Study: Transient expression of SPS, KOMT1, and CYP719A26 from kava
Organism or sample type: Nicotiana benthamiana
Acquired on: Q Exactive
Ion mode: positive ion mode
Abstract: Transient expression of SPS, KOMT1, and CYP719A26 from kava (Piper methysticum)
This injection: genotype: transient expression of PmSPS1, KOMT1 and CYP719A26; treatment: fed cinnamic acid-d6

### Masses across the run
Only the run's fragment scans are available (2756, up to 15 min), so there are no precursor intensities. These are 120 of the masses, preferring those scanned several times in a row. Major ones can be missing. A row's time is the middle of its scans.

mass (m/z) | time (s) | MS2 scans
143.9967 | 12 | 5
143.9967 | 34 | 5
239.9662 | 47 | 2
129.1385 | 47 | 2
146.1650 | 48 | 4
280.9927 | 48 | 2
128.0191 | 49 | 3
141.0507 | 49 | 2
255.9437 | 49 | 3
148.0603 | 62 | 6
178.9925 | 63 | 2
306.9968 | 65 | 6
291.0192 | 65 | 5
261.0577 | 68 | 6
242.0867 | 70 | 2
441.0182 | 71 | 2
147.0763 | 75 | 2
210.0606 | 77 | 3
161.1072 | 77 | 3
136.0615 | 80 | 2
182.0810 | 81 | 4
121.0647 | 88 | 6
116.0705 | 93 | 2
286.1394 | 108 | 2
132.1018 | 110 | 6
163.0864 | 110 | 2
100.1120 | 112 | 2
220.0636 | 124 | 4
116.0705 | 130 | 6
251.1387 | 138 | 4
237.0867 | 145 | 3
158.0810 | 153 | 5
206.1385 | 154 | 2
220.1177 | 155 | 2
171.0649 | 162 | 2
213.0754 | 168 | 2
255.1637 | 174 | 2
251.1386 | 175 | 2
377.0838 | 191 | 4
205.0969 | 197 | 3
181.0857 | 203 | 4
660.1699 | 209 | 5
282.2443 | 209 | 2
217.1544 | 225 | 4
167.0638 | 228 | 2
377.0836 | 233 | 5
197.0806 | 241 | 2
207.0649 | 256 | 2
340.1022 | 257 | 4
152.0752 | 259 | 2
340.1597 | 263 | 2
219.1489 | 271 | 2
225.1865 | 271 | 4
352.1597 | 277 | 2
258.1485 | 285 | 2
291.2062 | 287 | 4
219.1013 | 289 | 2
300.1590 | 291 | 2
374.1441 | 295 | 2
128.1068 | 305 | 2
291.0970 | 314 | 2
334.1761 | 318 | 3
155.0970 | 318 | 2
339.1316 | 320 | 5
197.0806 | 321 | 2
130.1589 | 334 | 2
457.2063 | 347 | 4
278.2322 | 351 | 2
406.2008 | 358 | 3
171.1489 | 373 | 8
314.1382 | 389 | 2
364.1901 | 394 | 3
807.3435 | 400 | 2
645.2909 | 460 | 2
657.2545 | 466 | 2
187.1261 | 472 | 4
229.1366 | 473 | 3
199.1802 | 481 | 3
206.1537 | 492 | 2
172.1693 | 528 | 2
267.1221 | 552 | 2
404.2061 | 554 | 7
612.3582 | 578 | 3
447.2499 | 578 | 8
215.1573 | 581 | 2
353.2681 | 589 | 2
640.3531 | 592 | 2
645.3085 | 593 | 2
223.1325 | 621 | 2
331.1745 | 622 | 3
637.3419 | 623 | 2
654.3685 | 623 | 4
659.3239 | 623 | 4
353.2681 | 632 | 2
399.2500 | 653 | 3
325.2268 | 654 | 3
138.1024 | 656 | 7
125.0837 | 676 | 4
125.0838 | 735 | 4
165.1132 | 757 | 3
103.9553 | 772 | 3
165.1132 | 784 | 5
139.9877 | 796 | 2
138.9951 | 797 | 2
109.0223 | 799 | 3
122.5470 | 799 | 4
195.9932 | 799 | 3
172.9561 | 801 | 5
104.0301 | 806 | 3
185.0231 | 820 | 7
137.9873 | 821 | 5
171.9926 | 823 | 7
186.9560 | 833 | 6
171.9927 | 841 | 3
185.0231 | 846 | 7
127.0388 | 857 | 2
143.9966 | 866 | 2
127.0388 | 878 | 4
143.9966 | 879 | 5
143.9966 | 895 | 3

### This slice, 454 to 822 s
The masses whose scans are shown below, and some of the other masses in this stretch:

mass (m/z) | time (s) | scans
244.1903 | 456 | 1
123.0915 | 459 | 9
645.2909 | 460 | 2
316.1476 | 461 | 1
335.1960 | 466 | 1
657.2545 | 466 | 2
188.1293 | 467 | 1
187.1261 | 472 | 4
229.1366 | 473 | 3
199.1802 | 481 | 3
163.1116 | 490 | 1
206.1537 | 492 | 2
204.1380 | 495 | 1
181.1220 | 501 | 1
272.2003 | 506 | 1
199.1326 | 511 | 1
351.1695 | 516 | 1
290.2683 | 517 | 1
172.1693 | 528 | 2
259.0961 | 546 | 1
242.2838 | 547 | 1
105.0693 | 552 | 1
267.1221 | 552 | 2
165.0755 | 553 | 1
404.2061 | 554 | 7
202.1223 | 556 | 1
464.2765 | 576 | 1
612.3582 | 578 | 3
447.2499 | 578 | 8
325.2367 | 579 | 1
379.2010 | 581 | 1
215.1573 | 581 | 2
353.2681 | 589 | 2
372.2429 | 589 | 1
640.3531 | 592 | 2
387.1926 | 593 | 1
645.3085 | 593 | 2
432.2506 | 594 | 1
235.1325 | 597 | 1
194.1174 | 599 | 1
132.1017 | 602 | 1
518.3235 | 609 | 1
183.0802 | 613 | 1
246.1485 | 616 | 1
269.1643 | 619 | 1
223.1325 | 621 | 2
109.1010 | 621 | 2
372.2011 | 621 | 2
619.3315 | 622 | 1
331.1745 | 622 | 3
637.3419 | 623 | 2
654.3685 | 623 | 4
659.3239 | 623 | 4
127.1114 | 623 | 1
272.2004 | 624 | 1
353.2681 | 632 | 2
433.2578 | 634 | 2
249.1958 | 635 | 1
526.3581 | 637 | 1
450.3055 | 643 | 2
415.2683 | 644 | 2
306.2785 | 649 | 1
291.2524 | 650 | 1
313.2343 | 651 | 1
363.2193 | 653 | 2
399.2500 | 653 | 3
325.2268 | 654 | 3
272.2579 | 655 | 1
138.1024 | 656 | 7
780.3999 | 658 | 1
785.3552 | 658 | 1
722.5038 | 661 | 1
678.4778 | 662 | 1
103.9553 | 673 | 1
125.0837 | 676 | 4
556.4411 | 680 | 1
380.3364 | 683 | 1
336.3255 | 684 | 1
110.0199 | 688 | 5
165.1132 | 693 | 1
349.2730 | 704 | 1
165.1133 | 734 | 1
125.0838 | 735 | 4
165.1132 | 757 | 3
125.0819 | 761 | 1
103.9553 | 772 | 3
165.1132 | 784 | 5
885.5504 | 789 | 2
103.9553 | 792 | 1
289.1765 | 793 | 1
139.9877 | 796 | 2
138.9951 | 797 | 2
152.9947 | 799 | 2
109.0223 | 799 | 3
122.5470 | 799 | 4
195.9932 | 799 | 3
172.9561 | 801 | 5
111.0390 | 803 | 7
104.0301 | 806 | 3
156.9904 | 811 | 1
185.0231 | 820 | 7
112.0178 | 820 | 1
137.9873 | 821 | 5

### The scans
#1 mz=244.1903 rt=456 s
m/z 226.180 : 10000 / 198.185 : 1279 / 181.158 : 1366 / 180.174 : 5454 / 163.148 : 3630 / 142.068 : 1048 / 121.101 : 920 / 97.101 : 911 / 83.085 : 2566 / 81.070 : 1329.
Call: Ion C13H26NO3+, likely [M+H]+ of C13H25NO3; structure open. Estimated probability 0.98. Class: Fatty Acyls.
Candidates for C13H25NO3 [M+H]+, with the chance of each:
- 13-amino-13-oxotridecanoic acid, NC(=O)CCCCCCCCCCCC(=O)O (in silico) 0.21
- something else 0.79
Peak assignments:
- 81.070 C6H9+
- 83.085 C6H11+
- 97.101 C7H13+
- 121.101 C9H13+
- 163.148 C12H19+
- 180.174 C12H22N+ (CH2O2 + H2O lost)
- 181.158 C12H21O+ (CH5NO2 lost)
- 198.185 C12H24NO+ (CH2O2 lost)
- 226.180 C13H24NO2+ (H2O lost)

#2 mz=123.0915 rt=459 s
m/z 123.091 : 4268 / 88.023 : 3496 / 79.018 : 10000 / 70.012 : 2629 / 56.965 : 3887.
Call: Tentative composition C7H11N2+. This spectrum alone may not be enough to confirm it. Some main peaks are unassigned, so the spectrum may be mixed.

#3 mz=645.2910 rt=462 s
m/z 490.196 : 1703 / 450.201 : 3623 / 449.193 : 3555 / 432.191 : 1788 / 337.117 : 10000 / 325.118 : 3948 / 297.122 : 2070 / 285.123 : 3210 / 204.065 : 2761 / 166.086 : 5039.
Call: Ion C35H41N4O8+, likely [M+H]+ of C35H40N4O8; structure open. Estimated probability 0.98. Class: Tetrapyrroles and derivatives.
Candidates for C35H40N4O8 [M+H]+, with the chance of each:
- C=CC1=C(C)C(Cc2[nH]c(C3c4[nH]c(Cc5[nH]c(C=O)c(C)c5CCO)c(C)c4C(=O)C3C(=O)OC)c(CCC(=O)O)c2C)NC1=O 0.48
- something else 0.52
Peak assignments:
- 166.086 C9H12NO2+
- 204.065 C11H10NO3+
- 285.123 C16H17N2O3+
- 297.122 C17H17N2O3+
- 325.118 C18H17N2O4+
- 337.117 C19H17N2O4+
- 432.191 C25H26N3O4+
- 449.193 C25H27N3O5+•
- 450.201 C25H28N3O5+
- 490.196 C27H28N3O6+

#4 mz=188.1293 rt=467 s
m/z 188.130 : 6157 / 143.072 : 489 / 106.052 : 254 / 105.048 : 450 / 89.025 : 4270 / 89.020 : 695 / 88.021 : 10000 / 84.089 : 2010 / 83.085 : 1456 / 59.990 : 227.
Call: [M+H]+ of C9H18N2S, probably 3-cyclohexyl-1,1-dimethylthiourea, CN(C)C(=S)NC1CCCCC1. What was isolated is the M+1 isotope of that ion. Estimated probability 0.73.

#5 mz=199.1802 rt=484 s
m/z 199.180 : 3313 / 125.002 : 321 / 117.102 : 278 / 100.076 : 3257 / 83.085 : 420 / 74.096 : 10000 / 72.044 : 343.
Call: Ion C11H23N2O+, likely [M+H]+ of C11H22N2O; structure open. Estimated probability 0.96. Class: Organic carbonic acids and derivatives.
Candidates for C11H22N2O [M+H]+, with the chance of each:
- 3-cyclohexyl-1,1-diethylurea, CCN(CC)C(=O)NC1CCCCC1 0.20
- something else 0.80
Peak assignments:
- 74.096 C4H12N+
- 83.085 C6H11+
- 100.076 C5H10NO+ (C6H13N lost)
- 199.180 C11H23N2O+ (precursor)

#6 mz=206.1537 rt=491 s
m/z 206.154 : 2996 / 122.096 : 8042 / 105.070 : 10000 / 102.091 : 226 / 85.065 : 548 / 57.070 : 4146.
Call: Ion C13H20NO+, likely [M+H]+ of C13H19NO; structure open. Estimated probability 0.98. Class: Fatty Acyls.
Candidates for C13H19NO [M+H]+, with the chance of each:
- N-(2-phenylethyl)pentanamide, CCCCC(=O)NCCc1ccccc1 0.19
- 3-methyl-n-(2-phenylethyl)butanamide, CC(C)CC(=O)NCCc1ccccc1 0.19
- 2-Methylbutyric acid 2-phenylethylamide, CCC(C)C(=O)NCCc1ccccc1 0.03
- something else 0.59
Peak assignments:
- 57.070 C4H9+
- 85.065 C5H9O+
- 105.070 C8H9+
- 122.096 C8H12N+ (C5H8O lost)
- 206.154 C13H20NO+ (precursor)

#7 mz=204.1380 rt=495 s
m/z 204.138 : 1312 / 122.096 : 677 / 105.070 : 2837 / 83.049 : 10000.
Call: Composition C13H18NO+; not identified further. Estimated probability 1.00.
Peak assignments:
- 83.049 C5H7O+
- 105.070 C8H9+ (C5H9NO lost)
- 122.096 C8H12N+ (C5H6O lost)
- 204.138 C13H18NO+ (precursor)

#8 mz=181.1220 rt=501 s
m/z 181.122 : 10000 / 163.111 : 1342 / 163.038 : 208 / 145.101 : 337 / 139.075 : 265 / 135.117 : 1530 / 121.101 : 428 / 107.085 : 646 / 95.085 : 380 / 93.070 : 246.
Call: Neutral formula C11H16O2 ([M+H]+); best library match Dihydroactinidiolide, SMILES CC1(C)CCCC2(C)OC(=O)C=C12. No standard was run, so an isomer is possible. Compound class: Organoheterocyclic compounds > Benzofurans.
Peak assignments:
- 93.070 C7H9+ (C4H8O2 lost)
- 95.085 C7H11+ (C4H6O2 lost)
- 107.085 C8H11+ (C3H6O2 lost)
- 121.101 C9H13+ (C2H4O2 lost)
- 135.117 C10H15+ (CH2O2 lost)
- 139.075 C8H11O2+ (C3H6 lost)
- 145.101 C11H13+ (2 H2O lost)
- 163.111 C11H15O+ (H2O lost)
- 181.122 C11H17O2+ (precursor)

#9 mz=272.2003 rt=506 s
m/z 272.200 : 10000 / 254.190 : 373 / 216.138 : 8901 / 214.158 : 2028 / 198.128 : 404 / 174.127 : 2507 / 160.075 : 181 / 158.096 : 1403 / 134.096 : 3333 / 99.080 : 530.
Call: Ion C18H26NO+, likely [M+H]+ of C18H25NO; structure open. Estimated probability 0.92.
Peak assignments:
- 99.080 C6H11O+
- 134.096 C9H12N+
- 158.096 C11H12N+
- 174.127 C12H16N+ (C6H10O lost)
- 198.128 C14H16N+ (C4H10O lost)
- 214.158 C15H20N+ (C3H6O lost)
- 216.138 C14H18NO+ (C4H8 lost)
- 254.190 C18H24N+ (H2O lost)
- 272.200 C18H26NO+ (precursor)

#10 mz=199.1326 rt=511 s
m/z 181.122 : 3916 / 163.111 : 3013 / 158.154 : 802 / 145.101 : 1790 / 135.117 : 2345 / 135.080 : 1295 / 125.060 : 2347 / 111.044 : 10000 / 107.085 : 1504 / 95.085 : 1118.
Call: Composition C11H19O3+; not identified further. Estimated probability 1.00.
Peak assignments:
- 95.085 C7H11+
- 107.085 C8H11+ (C3H8O3 lost)
- 111.044 C6H7O2+ (C5H12O lost)
- 125.060 C7H9O2+ (C4H10O lost)
- 135.080 C9H11O+
- 135.117 C10H15+ (CH2O2 + H2O lost)
- 145.101 C11H13+ (3 H2O lost)
- 163.111 C11H15O+ (2 H2O lost)
- 181.122 C11H17O2+ (H2O lost)

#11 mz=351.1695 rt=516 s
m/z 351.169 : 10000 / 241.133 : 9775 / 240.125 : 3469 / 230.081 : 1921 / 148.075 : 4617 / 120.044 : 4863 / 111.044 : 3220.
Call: Ion C21H23N2O3+, likely [M+H]+ of C21H22N2O3; structure open. Estimated probability 0.89. Class: Benzene and substituted derivatives.
Peak assignments:
- 111.044 C6H7O2+
- 120.044 C7H6NO+
- 148.075 C9H10NO+
- 230.081 C13H12NO3+
- 240.125 C15H16N2O+•
- 241.133 C15H17N2O+
- 351.169 C21H23N2O3+ (precursor)

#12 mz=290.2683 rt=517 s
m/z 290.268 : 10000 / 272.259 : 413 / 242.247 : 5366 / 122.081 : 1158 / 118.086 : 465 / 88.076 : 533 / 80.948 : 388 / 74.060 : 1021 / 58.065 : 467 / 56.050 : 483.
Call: Ion C16H36NO3+, likely [M+H]+ of C16H35NO3; structure open. Estimated probability 0.89. Class: Organonitrogen compounds.
Candidates for C16H35NO3 [M+H]+, with the chance of each:
- N,N-bis(2-hydroxyethyl)dodecan-1-amine oxide, CCCCCCCCCCCC[N+]([O-])(CCO)CCO 0.49
- something else 0.51
Peak assignments:
- 56.050 C3H6N+
- 58.065 C3H8N+
- 74.060 C3H8NO+
- 88.076 C4H10NO+
- 118.086 C5H12NO2+
- 122.081 C4H12NO3+
- 242.247 C15H32NO+ (CH4O2 lost)
- 272.259 C16H34NO2+ (H2O lost)
- 290.268 C16H36NO3+ (precursor)

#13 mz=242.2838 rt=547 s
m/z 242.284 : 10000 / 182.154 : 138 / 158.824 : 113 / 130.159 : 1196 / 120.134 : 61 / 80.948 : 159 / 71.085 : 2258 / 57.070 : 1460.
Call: Composition C16H36N+; not identified further. Estimated probability 1.00. Class: Organonitrogen compounds.
Peak assignments:
- 57.070 C4H9+
- 71.085 C5H11+
- 130.159 C8H20N+
- 242.284 C16H36N+ (precursor)

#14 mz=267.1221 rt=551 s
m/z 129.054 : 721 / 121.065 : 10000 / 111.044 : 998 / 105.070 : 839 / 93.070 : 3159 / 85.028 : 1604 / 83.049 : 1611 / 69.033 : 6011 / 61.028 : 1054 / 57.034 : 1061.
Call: Composition C14H19O5+; not identified further. Estimated probability 1.00.
Candidates for C14H20O6 [M+H-H2O]+, with the chance of each:
- Cc1ccc(C2OC(CO)C(O)C(C(O)CO)O2)cc1 0.06
- Cc1ccc(C2OCC(O)C(C(O)C(O)CO)O2)cc1 0.06
- something else 0.88
Peak assignments:
- 57.034 C3H5O+
- 61.028 C2H5O2+
- 69.033 C4H5O+
- 83.049 C5H7O+
- 85.028 C4H5O2+
- 93.070 C7H9+
- 105.070 C8H9+
- 111.044 C6H7O2+
- 121.065 C8H9O+
- 129.054 C6H9O3+

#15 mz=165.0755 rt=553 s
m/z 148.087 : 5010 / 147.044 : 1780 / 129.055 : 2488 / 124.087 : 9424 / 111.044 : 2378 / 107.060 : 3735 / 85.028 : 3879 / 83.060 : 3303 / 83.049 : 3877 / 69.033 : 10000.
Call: Ion C6H13O5+, likely [M+H]+ of C6H12O5; structure open. Estimated probability 0.89. Class: Organooxygen compounds.
Candidates, with the chance of each:
- 1,5-anhydro-glucitol, OCC1OCC(O)C(O)C1O as [M+H]+ 0.06
- 2-[(1R)-1,2-dihydroxyethyl]oxolane-3,4-diol, OCC(O)C1OCC(O)C1O as [M+H]+ 0.05
- Mannitol, OCC(O)C(O)C(O)C(O)CO as [M+H-H2O]+ 0.04
- Arabino-2-deoxyhexose, OCC1OC(O)CC(O)C1O as [M+H]+ 0.04
- something else 0.81
Peak assignments:
- 69.033 C4H5O+
- 83.049 C5H7O+
- 85.028 C4H5O2+
- 111.044 C6H7O2+ (3 H2O lost)
- 129.055 C6H9O3+ (2 H2O lost)

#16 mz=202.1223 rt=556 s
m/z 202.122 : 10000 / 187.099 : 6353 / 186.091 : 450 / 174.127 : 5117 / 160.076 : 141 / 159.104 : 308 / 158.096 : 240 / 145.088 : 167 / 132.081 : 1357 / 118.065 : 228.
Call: Composition C13H16NO+; not identified further. Estimated probability 1.00.
Peak assignments:
- 132.081 C9H10N+ (C4H6O lost)
- 174.127 C12H16N+ (CO lost)
- 186.091 C12H12NO+ (CH4 lost)
- 187.099 C12H13NO+•
- 202.122 C13H16NO+ (precursor)

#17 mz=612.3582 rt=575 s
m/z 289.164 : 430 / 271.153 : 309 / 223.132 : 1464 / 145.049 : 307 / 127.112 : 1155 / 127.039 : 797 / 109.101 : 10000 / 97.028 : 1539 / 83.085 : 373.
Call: Ion C28H54NO13+, likely [M+NH4]+ of C28H50O13; structure open. Estimated probability 0.99. Class: Saccharolipids.
Candidates for C28H50O13 [M+NH4]+, with the chance of each:
- CCCCCCCC(=O)OCC1OC(OC2(COC(=O)CCCCCCC)OC(CO)C(O)C2O)C(O)C(O)C1O 0.07
- CCCCCCCC(=O)OCC1OC(OC2(CO)OC(COC(=O)CCCCCCC)C(O)C2O)C(O)C(O)C1O 0.07
- CC(C)CCCCC(=O)OCC1OC(OC2(COC(=O)CCCCC(C)C)OC(CO)C(O)C2O)C(O)C(O)C1O (in silico) 0.05
- CCCCCCCC(=O)OCC1OC(OC2(CO)OC(CO)C(O)C2OC(=O)CCCCCCC)C(O)C(O)C1O 0.05
- CC(C)CCCCC(=O)OCC1OC(OC2(CO)OC(COC(=O)CCCCC(C)C)C(O)C2O)C(O)C(O)C1O (in silico) 0.04
- something else 0.72
Peak assignments:
- 97.028 C5H5O2+
- 109.101 C8H13+
- 127.039 C6H7O3+
- 127.112 C8H15O+
- 223.132 C13H19O3+
- 289.164 C14H25O6+

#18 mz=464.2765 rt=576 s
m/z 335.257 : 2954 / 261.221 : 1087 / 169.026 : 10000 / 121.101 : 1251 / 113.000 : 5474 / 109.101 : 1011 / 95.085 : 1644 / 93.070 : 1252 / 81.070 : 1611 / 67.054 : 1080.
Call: Ion C22H43NO7P+, likely [M+NH4]+ of C22H39O7P; structure open. Estimated probability 0.96. Class: Glycerophospholipids.
Candidates for C22H39O7P [M+NH4]+, with the chance of each:
- CCC=CCC=CCC=CCCCCCCCC(=O)OCC(O)COP(=O)(O)OC (in silico) 0.16
- CCC=CCC=CCC=CCCCCCCCC(=O)OC(CO)COP(=O)(O)OC (in silico) 0.03
- something else 0.81
Peak assignments:
- 67.054 C5H7+
- 81.070 C6H9+
- 93.070 C7H9+
- 95.085 C7H11+
- 109.101 C8H13+
- 113.000 CH6O4P+
- 121.101 C9H13+
- 169.026 C4H10O5P+
- 261.221 C18H29O+
- 335.257 C21H35O3+

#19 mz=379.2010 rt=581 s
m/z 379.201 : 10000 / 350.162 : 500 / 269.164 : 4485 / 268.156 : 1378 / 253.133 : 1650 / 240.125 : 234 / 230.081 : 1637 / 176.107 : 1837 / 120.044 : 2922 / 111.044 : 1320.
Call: Ion C23H27N2O3+, likely [M+H]+ of C23H26N2O3; structure open. Estimated probability 0.82. Class: Benzene and substituted derivatives.
Peak assignments:
- 111.044 C6H7O2+
- 120.044 C7H6NO+
- 176.107 C11H14NO+
- 230.081 C13H12NO3+
- 253.133 C16H17N2O+
- 268.156 C17H20N2O+•
- 269.164 C17H21N2O+
- 350.162 C21H22N2O3+•
- 379.201 C23H27N2O3+ (precursor)

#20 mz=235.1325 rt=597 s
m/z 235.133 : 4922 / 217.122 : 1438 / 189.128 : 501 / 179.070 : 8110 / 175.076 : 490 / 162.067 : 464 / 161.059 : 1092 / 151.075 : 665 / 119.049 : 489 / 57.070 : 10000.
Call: Composition C14H19O3+; not identified further. Estimated probability 1.00.
Peak assignments:
- 57.070 C4H9+
- 119.049 C8H7O+
- 151.075 C9H11O2+ (C5H8O lost)
- 161.059 C10H9O2+ (C4H10O lost)
- 175.076 C11H11O2+ (C3H8O lost)
- 179.070 C10H11O3+ (C4H8 lost)
- 189.128 C13H17O+ (CH2O2 lost)
- 217.122 C14H17O2+ (H2O lost)
- 235.133 C14H19O3+ (precursor)

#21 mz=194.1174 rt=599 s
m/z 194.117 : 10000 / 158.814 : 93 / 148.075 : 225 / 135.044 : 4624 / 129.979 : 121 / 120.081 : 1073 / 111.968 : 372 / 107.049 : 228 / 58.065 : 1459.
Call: Tentatively (4-carboxyphenyl)methyl-trimethylazanium, C[N+](C)(C)Cc1ccc(C(=O)O)cc1 or a related isomer (C11H16NO2, [M]+). Estimated probability 0.52.
Candidates for C11H16NO2 [M]+, with the chance of each:
- (4-carboxyphenyl)methyl-trimethylazanium, C[N+](C)(C)Cc1ccc(C(=O)O)cc1 0.34
- (3-carboxyphenyl)methyl-trimethylazanium, C[N+](C)(C)Cc1cccc(C(=O)O)c1 0.06
- something else 0.60
Peak assignments:
- 58.065 C3H8N+
- 107.049 C7H7O+ (C4H9NO lost)
- 120.081 C8H10N+ (C3H6O2 lost)
- 135.044 C8H7O2+ (C3H9N lost)
- 148.075 C9H10NO+ (C2H6O lost)
- 194.117 C11H16NO2+ (precursor)

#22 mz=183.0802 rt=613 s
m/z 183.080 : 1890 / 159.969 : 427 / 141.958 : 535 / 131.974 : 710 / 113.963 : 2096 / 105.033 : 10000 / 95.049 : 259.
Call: C13H10O, seen as [M+H]+; assigned to Benzophenone, O=C(c1ccccc1)c1ccccc1. Estimated probability 0.94. Class: Benzene and substituted derivatives.
Candidates for C13H10O [M+H]+, with the chance of each:
- Benzophenone, O=C(c1ccccc1)c1ccccc1 0.94
- something else 0.06
Peak assignments:
- 105.033 C7H5O+ benzoyl
- 183.080 C13H11O+ (precursor)

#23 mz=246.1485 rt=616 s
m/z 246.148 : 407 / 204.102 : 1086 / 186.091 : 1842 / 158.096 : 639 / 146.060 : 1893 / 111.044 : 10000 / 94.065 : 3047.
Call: Ion C15H20NO2+, likely [M+H]+ of C15H19NO2; structure open. Estimated probability 0.82.
Peak assignments:
- 94.065 C6H8N+
- 111.044 C6H7O2+
- 146.060 C9H8NO+
- 158.096 C11H12N+ (C4H8O2 lost)
- 186.091 C12H12NO+ (C3H8O lost)
- 204.102 C12H14NO2+ (C3H6 lost)
- 246.148 C15H20NO2+ (precursor)

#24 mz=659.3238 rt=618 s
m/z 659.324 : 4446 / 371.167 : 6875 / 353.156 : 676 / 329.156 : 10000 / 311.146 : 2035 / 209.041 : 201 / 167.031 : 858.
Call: Ion C30H52NaO14+, likely [M+Na]+ of C30H52O14; structure open. Estimated probability 1.00.
Peak assignments:
- 167.031 C6H8NaO4+
- 311.146 C14H24NaO6+
- 329.156 C14H26NaO7+
- 353.156 C16H26NaO7+
- 371.167 C16H28NaO8+
- 659.324 C30H52NaO14+ (precursor)

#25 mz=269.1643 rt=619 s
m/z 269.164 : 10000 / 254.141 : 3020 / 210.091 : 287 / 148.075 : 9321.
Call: Putatively Michler`s ketone (C17H20N2O, [M+H]+): CN(C)c1ccc(C(=O)c2ccc(N(C)C)cc2)cc1 Isomers are not excluded. Belongs to Benzenoids > Benzene and substituted derivatives.
Peak assignments:
- 148.075 C9H10NO+ (*C(=O)c1ccc(N(C)C)cc1)
- 210.091 C14H12NO+ (C3H9N lost)
- 254.141 C16H18N2O+•
- 269.164 C17H21N2O+ (precursor)

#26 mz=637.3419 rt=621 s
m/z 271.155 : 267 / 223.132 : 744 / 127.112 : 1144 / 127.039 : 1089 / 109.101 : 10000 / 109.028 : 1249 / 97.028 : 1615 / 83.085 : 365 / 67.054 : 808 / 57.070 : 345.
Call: Comes out with scan 24, and the two masses fit one molecule, C30H52O14, as [M+Na]+ there and [M+H]+ here. Tentatively CCC(C)CCCC(=O)OC1C(OC2(CO)OC(COC(C)=O)C(O)C2O)OC(CO)C(O)C1OC(=O)CCCC(C)CC or a related isomer (C30H52O14, [M+H]+). Estimated probability 0.52. Class: Saccharolipids.
Peak assignments:
- 67.054 C5H7+
- 97.028 C5H5O2+
- 109.028 C6H5O2+
- 109.101 C8H13+
- 127.039 C6H7O3+
- 127.112 C8H15O+
- 223.132 C13H19O3+

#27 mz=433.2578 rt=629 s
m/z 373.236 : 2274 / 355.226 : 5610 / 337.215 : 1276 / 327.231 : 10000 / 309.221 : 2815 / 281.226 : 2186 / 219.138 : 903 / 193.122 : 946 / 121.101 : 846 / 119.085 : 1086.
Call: Ion C25H37O6+, likely [M+H]+ of C25H36O6; structure open. Estimated probability 0.76.
Peak assignments:
- 119.085 C9H11+
- 121.101 C9H13+
- 193.122 C12H17O2+
- 219.138 C14H19O2+
- 281.226 C21H29+
- 309.221 C22H29O+
- 327.231 C22H31O2+
- 337.215 C23H29O2+
- 355.226 C23H31O3+ (C2H6O3 lost)
- 373.236 C23H33O4+ (C2H4O2 lost)

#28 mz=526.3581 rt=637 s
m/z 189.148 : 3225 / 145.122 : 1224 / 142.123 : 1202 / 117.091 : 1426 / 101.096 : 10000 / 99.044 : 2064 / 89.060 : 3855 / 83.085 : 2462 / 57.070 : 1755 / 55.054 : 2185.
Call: Tentatively bis[2-[2-(2-butoxyethoxy)ethoxy]ethyl] pentanedioate, CCCCOCCOCCOCCOC(=O)CCCC(=O)OCCOCCOCCOCCCC or a related isomer (C25H48O10, [M+NH4]+). Estimated probability 0.50.
Candidates for C25H48O10 [M+NH4]+, with the chance of each:
- bis[2-[2-(2-butoxyethoxy)ethoxy]ethyl] pentanedioate, CCCCOCCOCCOCCOC(=O)CCCC(=O)OCCOCCOCCOCCCC 0.34
- CCCCOCCOCCOCCOC(=O)CCC(CCOCCOCCOCCCC)C(=O)O 0.03
- something else 0.63
Peak assignments:
- 55.054 C4H7+
- 57.070 C4H9+
- 83.085 C6H11+
- 89.060 C4H9O2+
- 99.044 C5H7O2+
- 101.096 C6H13O+
- 117.091 C6H13O2+
- 145.122 C8H17O2+
- 189.148 C10H21O3+

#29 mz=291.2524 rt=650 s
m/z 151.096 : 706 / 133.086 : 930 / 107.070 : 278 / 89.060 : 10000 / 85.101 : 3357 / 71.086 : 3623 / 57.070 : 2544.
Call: Tentatively 2-[2-(2-decoxyethoxy)ethoxy]ethanol, CCCCCCCCCCOCCOCCOCCO or a related isomer (C16H34O4, [M+H]+). Estimated probability 0.54. Class: Organooxygen compounds.
Peak assignments:
- 57.070 C4H9+
- 71.086 C5H11+
- 85.101 C6H13+
- 151.096 C6H15O4+

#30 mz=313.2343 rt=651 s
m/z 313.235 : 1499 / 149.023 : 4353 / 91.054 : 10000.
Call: Appears at about the same time as scan 29, and together they fit one molecule, C16H34O4, as [M+H]+ there and [M+Na]+ here. Tentatively 2-[2-(2-decoxyethoxy)ethoxy]ethanol, CCCCCCCCCCOCCOCCOCCO or a related isomer (C16H34O4, [M+Na]+). Estimated probability 0.50. Class: Organooxygen compounds. This ion alone may not settle the call.
Peak assignments:
- 91.054 C7H7+
- 313.235 C16H34NaO4+ (precursor)

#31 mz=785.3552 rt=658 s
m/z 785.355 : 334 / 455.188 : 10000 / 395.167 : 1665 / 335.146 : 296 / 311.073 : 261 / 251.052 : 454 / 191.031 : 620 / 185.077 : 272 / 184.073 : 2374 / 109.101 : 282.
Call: Ion C36H58NaO17+, likely [M+Na]+ of C36H58O17; structure open. Estimated probability 0.83.
Peak assignments:
- 191.031 C8H8NaO4+
- 251.052 C10H12NaO6+
- 395.167 C18H28NaO8+
- 455.188 C20H32NaO10+
- 785.355 C36H58NaO17+ (precursor)

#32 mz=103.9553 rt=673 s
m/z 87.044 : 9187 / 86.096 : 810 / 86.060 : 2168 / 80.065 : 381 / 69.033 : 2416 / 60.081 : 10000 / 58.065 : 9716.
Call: No confident match or formula.

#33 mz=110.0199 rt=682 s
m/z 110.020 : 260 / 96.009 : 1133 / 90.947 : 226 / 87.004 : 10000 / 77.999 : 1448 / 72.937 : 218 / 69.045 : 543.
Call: Reads as inorganic or metal-containing ion. A better scan would help confirm this. Estimated probability 0.90.

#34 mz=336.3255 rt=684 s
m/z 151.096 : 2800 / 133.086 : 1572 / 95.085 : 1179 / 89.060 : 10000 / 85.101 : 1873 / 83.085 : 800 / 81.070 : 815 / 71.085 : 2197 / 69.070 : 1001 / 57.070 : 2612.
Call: Fragments with one fitting formula: 133.086 C6H13O3+, 95.085 C7H11+, 89.060 C4H9O2+, 85.101 C6H13+, 83.085 C6H11+, 81.070 C6H9+, 71.085 C5H11+, 69.070 C5H9+, 57.070 C4H9+.

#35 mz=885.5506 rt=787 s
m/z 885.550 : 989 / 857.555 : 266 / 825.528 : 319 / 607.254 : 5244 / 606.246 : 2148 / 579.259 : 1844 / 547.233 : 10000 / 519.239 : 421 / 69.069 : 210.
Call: Tentatively Pheophytin-b, C=Cc1c(C)c2cc3nc(c4c5[nH]c(cc6nc(cc1[nH]2)C(C=O)=C6CC)c(C)c5C(=O)C4C(=O)OC)C(CCC(=O)OCC=C(C)CCCC(C)CCCC(C)CCCC(C)C)C3C or a related isomer (C55H72N4O6, [M+H]+). Estimated probability 0.67. Class: Tetrapyrroles and derivatives.
Peak assignments:
- 519.239 C32H31N4O3+
- 547.233 C33H31N4O4+
- 579.259 C34H35N4O5+
- 606.246 C35H34N4O6+•
- 607.254 C35H35N4O6+
- 885.550 C55H73N4O6+ (precursor)

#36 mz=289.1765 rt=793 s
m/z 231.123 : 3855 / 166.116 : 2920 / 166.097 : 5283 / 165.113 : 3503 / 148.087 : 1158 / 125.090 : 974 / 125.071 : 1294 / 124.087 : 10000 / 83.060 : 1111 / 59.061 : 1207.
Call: Fragments with one fitting formula: 166.097 C8H12N3O+, 165.113 C8H13N4+, 148.087 C8H10N3+, 125.071 C6H9N2O+, 124.087 C6H10N3+, 83.060 C4H7N2+, 59.061 C2H7N2+. Formula candidates: C14H21N6O+ 0.27.

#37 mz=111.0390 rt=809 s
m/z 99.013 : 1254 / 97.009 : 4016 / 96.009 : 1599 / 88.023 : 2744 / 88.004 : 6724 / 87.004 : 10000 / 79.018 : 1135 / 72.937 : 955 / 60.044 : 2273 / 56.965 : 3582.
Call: Fragments with one fitting formula: 60.044 C2H6NO+.

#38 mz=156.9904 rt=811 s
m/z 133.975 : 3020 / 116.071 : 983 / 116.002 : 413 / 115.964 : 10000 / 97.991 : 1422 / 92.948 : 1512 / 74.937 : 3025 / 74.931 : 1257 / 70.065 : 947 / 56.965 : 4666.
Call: Reads as inorganic or metal-containing ion. Estimated probability 0.80.

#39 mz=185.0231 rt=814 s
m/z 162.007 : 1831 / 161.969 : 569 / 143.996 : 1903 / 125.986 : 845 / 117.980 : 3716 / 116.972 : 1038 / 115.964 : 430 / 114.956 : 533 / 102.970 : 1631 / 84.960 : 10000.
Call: Reads as inorganic or metal-containing ion. Estimated probability 0.80.

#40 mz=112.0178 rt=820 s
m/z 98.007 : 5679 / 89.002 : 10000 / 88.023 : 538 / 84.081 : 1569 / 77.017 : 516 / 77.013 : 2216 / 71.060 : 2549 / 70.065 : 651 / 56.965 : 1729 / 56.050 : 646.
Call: No confident match or formula.

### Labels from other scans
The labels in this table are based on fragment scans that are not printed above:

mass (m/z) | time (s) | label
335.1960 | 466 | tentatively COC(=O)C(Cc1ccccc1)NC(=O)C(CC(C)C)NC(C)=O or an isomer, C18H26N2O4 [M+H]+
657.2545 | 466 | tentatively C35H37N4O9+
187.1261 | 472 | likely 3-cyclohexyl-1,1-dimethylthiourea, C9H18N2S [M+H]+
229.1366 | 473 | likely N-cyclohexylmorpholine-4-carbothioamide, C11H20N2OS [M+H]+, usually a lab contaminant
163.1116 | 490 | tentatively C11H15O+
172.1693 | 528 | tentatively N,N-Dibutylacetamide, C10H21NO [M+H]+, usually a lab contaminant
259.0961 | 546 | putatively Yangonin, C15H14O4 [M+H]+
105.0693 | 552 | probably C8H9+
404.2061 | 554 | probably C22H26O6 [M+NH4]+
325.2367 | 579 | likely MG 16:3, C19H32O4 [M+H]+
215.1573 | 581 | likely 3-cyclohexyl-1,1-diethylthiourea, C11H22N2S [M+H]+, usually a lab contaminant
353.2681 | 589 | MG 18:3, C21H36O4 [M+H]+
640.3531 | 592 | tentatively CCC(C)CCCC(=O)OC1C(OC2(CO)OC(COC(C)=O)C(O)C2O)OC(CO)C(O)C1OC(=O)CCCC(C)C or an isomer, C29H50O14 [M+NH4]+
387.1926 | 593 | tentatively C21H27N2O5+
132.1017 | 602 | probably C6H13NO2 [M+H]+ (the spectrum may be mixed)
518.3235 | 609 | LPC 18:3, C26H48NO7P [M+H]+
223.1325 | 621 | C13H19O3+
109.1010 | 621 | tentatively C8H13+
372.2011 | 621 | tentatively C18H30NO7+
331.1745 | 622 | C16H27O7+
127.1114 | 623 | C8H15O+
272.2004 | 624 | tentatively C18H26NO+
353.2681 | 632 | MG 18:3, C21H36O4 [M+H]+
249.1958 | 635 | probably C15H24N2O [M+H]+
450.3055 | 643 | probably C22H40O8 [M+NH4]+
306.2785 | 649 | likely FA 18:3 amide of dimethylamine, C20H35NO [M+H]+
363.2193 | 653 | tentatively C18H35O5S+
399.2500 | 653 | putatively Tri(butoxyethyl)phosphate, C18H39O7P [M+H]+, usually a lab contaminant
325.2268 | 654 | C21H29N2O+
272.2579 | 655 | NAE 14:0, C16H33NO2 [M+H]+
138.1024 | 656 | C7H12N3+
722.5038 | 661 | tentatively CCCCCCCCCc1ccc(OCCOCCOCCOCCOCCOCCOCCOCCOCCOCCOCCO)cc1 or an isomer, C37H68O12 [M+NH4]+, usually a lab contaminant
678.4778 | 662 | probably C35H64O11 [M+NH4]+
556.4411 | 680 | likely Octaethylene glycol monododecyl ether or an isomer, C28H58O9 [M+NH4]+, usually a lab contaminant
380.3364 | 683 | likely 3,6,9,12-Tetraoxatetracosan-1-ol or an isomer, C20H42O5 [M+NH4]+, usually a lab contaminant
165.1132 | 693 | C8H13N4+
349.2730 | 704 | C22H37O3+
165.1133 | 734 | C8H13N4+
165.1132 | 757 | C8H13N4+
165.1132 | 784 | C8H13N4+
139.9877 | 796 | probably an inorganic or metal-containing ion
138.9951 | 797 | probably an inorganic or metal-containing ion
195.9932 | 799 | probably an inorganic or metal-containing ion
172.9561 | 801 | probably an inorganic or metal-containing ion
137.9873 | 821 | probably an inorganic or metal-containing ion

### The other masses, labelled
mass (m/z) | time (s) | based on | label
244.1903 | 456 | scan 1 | probably C13H25NO3 [M+H]+
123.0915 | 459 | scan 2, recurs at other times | tentatively C7H11N2+ (the spectrum may be mixed) (perhaps background, or a peak's tail)
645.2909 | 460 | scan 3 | probably C35H40N4O8 [M+H]+
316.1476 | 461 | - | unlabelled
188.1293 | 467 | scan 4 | perhaps an isotope peak of C9H19N2S+
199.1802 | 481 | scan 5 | probably C11H22N2O [M+H]+
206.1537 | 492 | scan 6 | probably C13H19NO [M+H]+
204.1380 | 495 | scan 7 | C13H18NO+
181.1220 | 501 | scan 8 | putatively Dihydroactinidiolide, C11H16O2 [M+H]+
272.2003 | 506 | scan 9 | probably C18H25NO [M+H]+
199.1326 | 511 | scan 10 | C11H19O3+
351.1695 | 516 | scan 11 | probably C21H22N2O3 [M+H]+
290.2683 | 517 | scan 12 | probably C16H35NO3 [M+H]+
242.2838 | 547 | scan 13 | C16H36N+
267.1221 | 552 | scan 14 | C14H19O5+
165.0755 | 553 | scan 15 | probably C6H12O5 [M+H]+
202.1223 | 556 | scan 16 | C13H16NO+
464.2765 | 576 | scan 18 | probably C22H39O7P [M+NH4]+
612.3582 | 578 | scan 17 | probably C28H50O13 [M+NH4]+
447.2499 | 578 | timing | probably [M+H]+ of the molecule that gives 464.2765 (C22H39O7P)
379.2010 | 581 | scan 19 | probably C23H26N2O3 [M+H]+
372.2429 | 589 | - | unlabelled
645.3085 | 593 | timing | probably [M+Na]+ of the molecule that gives 640.3531 (C29H50O14)
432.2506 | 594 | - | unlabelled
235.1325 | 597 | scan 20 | C14H19O3+
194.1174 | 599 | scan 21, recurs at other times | tentatively (4-carboxyphenyl)methyl-trimethylazanium or an isomer, C11H16NO2 [M]+, usually a lab contaminant (perhaps background, or a peak's tail)
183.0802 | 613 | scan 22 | Benzophenone, C13H10O [M+H]+, usually a lab contaminant
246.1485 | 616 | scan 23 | probably C15H19NO2 [M+H]+
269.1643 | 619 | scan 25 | putatively Michler`s ketone, C17H20N2O [M+H]+, usually a lab contaminant
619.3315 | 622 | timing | probably [M+H-H2O]+ of the molecule that gives 637.3419 (C30H52O14)
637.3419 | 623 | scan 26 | tentatively CCC(C)CCCC(=O)OC1C(OC2(CO)OC(COC(C)=O)C(O)C2O)OC(CO)C(O)C1OC(=O)CCCC(C)CC or an isomer, C30H52O14 [M+H]+
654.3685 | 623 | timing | probably [M+NH4]+ of the molecule that gives 637.3419 (C30H52O14)
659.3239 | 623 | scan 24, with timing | probably [M+Na]+ of the molecule that gives 637.3419 (C30H52O14)
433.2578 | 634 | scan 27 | probably C25H36O6 [M+H]+
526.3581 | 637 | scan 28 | tentatively bis[2-[2-(2-butoxyethoxy)ethoxy]ethyl] pentanedioate or an isomer, C25H48O10 [M+NH4]+, usually a lab contaminant
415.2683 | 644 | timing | probably [M+H-H2O]+ of the molecule that gives 450.3055 (C22H40O8)
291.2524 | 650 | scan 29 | tentatively 2-[2-(2-decoxyethoxy)ethoxy]ethanol or an isomer, C16H34O4 [M+H]+, usually a lab contaminant
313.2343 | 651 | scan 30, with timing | probably [M+Na]+ of the molecule that gives 291.2524 (tentatively 2-[2-(2-decoxyethoxy)ethoxy]ethanol or an isomer), usually a lab contaminant
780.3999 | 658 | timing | probably [M+NH4]+ of the molecule that gives 785.3552 (C36H58O17)
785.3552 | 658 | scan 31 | probably C36H58O17 [M+Na]+
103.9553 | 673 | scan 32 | unlabelled
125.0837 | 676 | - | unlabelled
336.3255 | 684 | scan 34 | unlabelled
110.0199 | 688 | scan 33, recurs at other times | probably an inorganic or metal-containing ion (perhaps background, or a peak's tail)
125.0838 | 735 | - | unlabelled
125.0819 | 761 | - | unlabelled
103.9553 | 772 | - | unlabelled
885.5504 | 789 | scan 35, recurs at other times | tentatively Pheophytin-b or an isomer, C55H72N4O6 [M+H]+ (perhaps background, or a peak's tail)
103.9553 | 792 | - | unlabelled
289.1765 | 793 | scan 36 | unlabelled
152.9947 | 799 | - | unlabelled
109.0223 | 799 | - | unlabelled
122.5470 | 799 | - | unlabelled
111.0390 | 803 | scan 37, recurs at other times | unlabelled (perhaps background, or a peak's tail)
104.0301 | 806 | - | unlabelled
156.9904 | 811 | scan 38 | probably an inorganic or metal-containing ion
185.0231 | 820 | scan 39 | probably an inorganic or metal-containing ion
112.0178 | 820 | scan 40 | unlabelled

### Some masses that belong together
- At 576 s, 2 masses probably come from one molecule, C22H39O7P: 464.2765 [M+NH4]+ and 447.2499 [M+H]+.
- At 592 s, 2 masses probably come from one molecule, tentatively CCC(C)CCCC(=O)OC1C(OC2(CO)OC(COC(C)=O)C(O)C2O)OC(CO)C(O)C1OC(=O)CCCC(C)C or an isomer (C29H50O14): 640.3531 [M+NH4]+ and 645.3085 [M+Na]+.
- At 623 s, 4 masses probably come from one molecule, tentatively CCC(C)CCCC(=O)OC1C(OC2(CO)OC(COC(C)=O)C(O)C2O)OC(CO)C(O)C1OC(=O)CCCC(C)CC or an isomer (C30H52O14): 637.3419 [M+H]+, 659.3239 [M+Na]+, 654.3685 [M+NH4]+ and 619.3315 [M+H-H2O]+.
- At 643 s, 2 masses probably come from one molecule, C22H40O8: 450.3055 [M+NH4]+ and 415.2683 [M+H-H2O]+.
- At 650 s, 2 masses probably come from one molecule, tentatively 2-[2-(2-decoxyethoxy)ethoxy]ethanol or an isomer (C16H34O4), usually a lab contaminant: 291.2524 [M+H]+ and 313.2343 [M+Na]+.
- At 658 s, 2 masses probably come from one molecule, C36H58O17: 785.3552 [M+Na]+ and 780.3999 [M+NH4]+.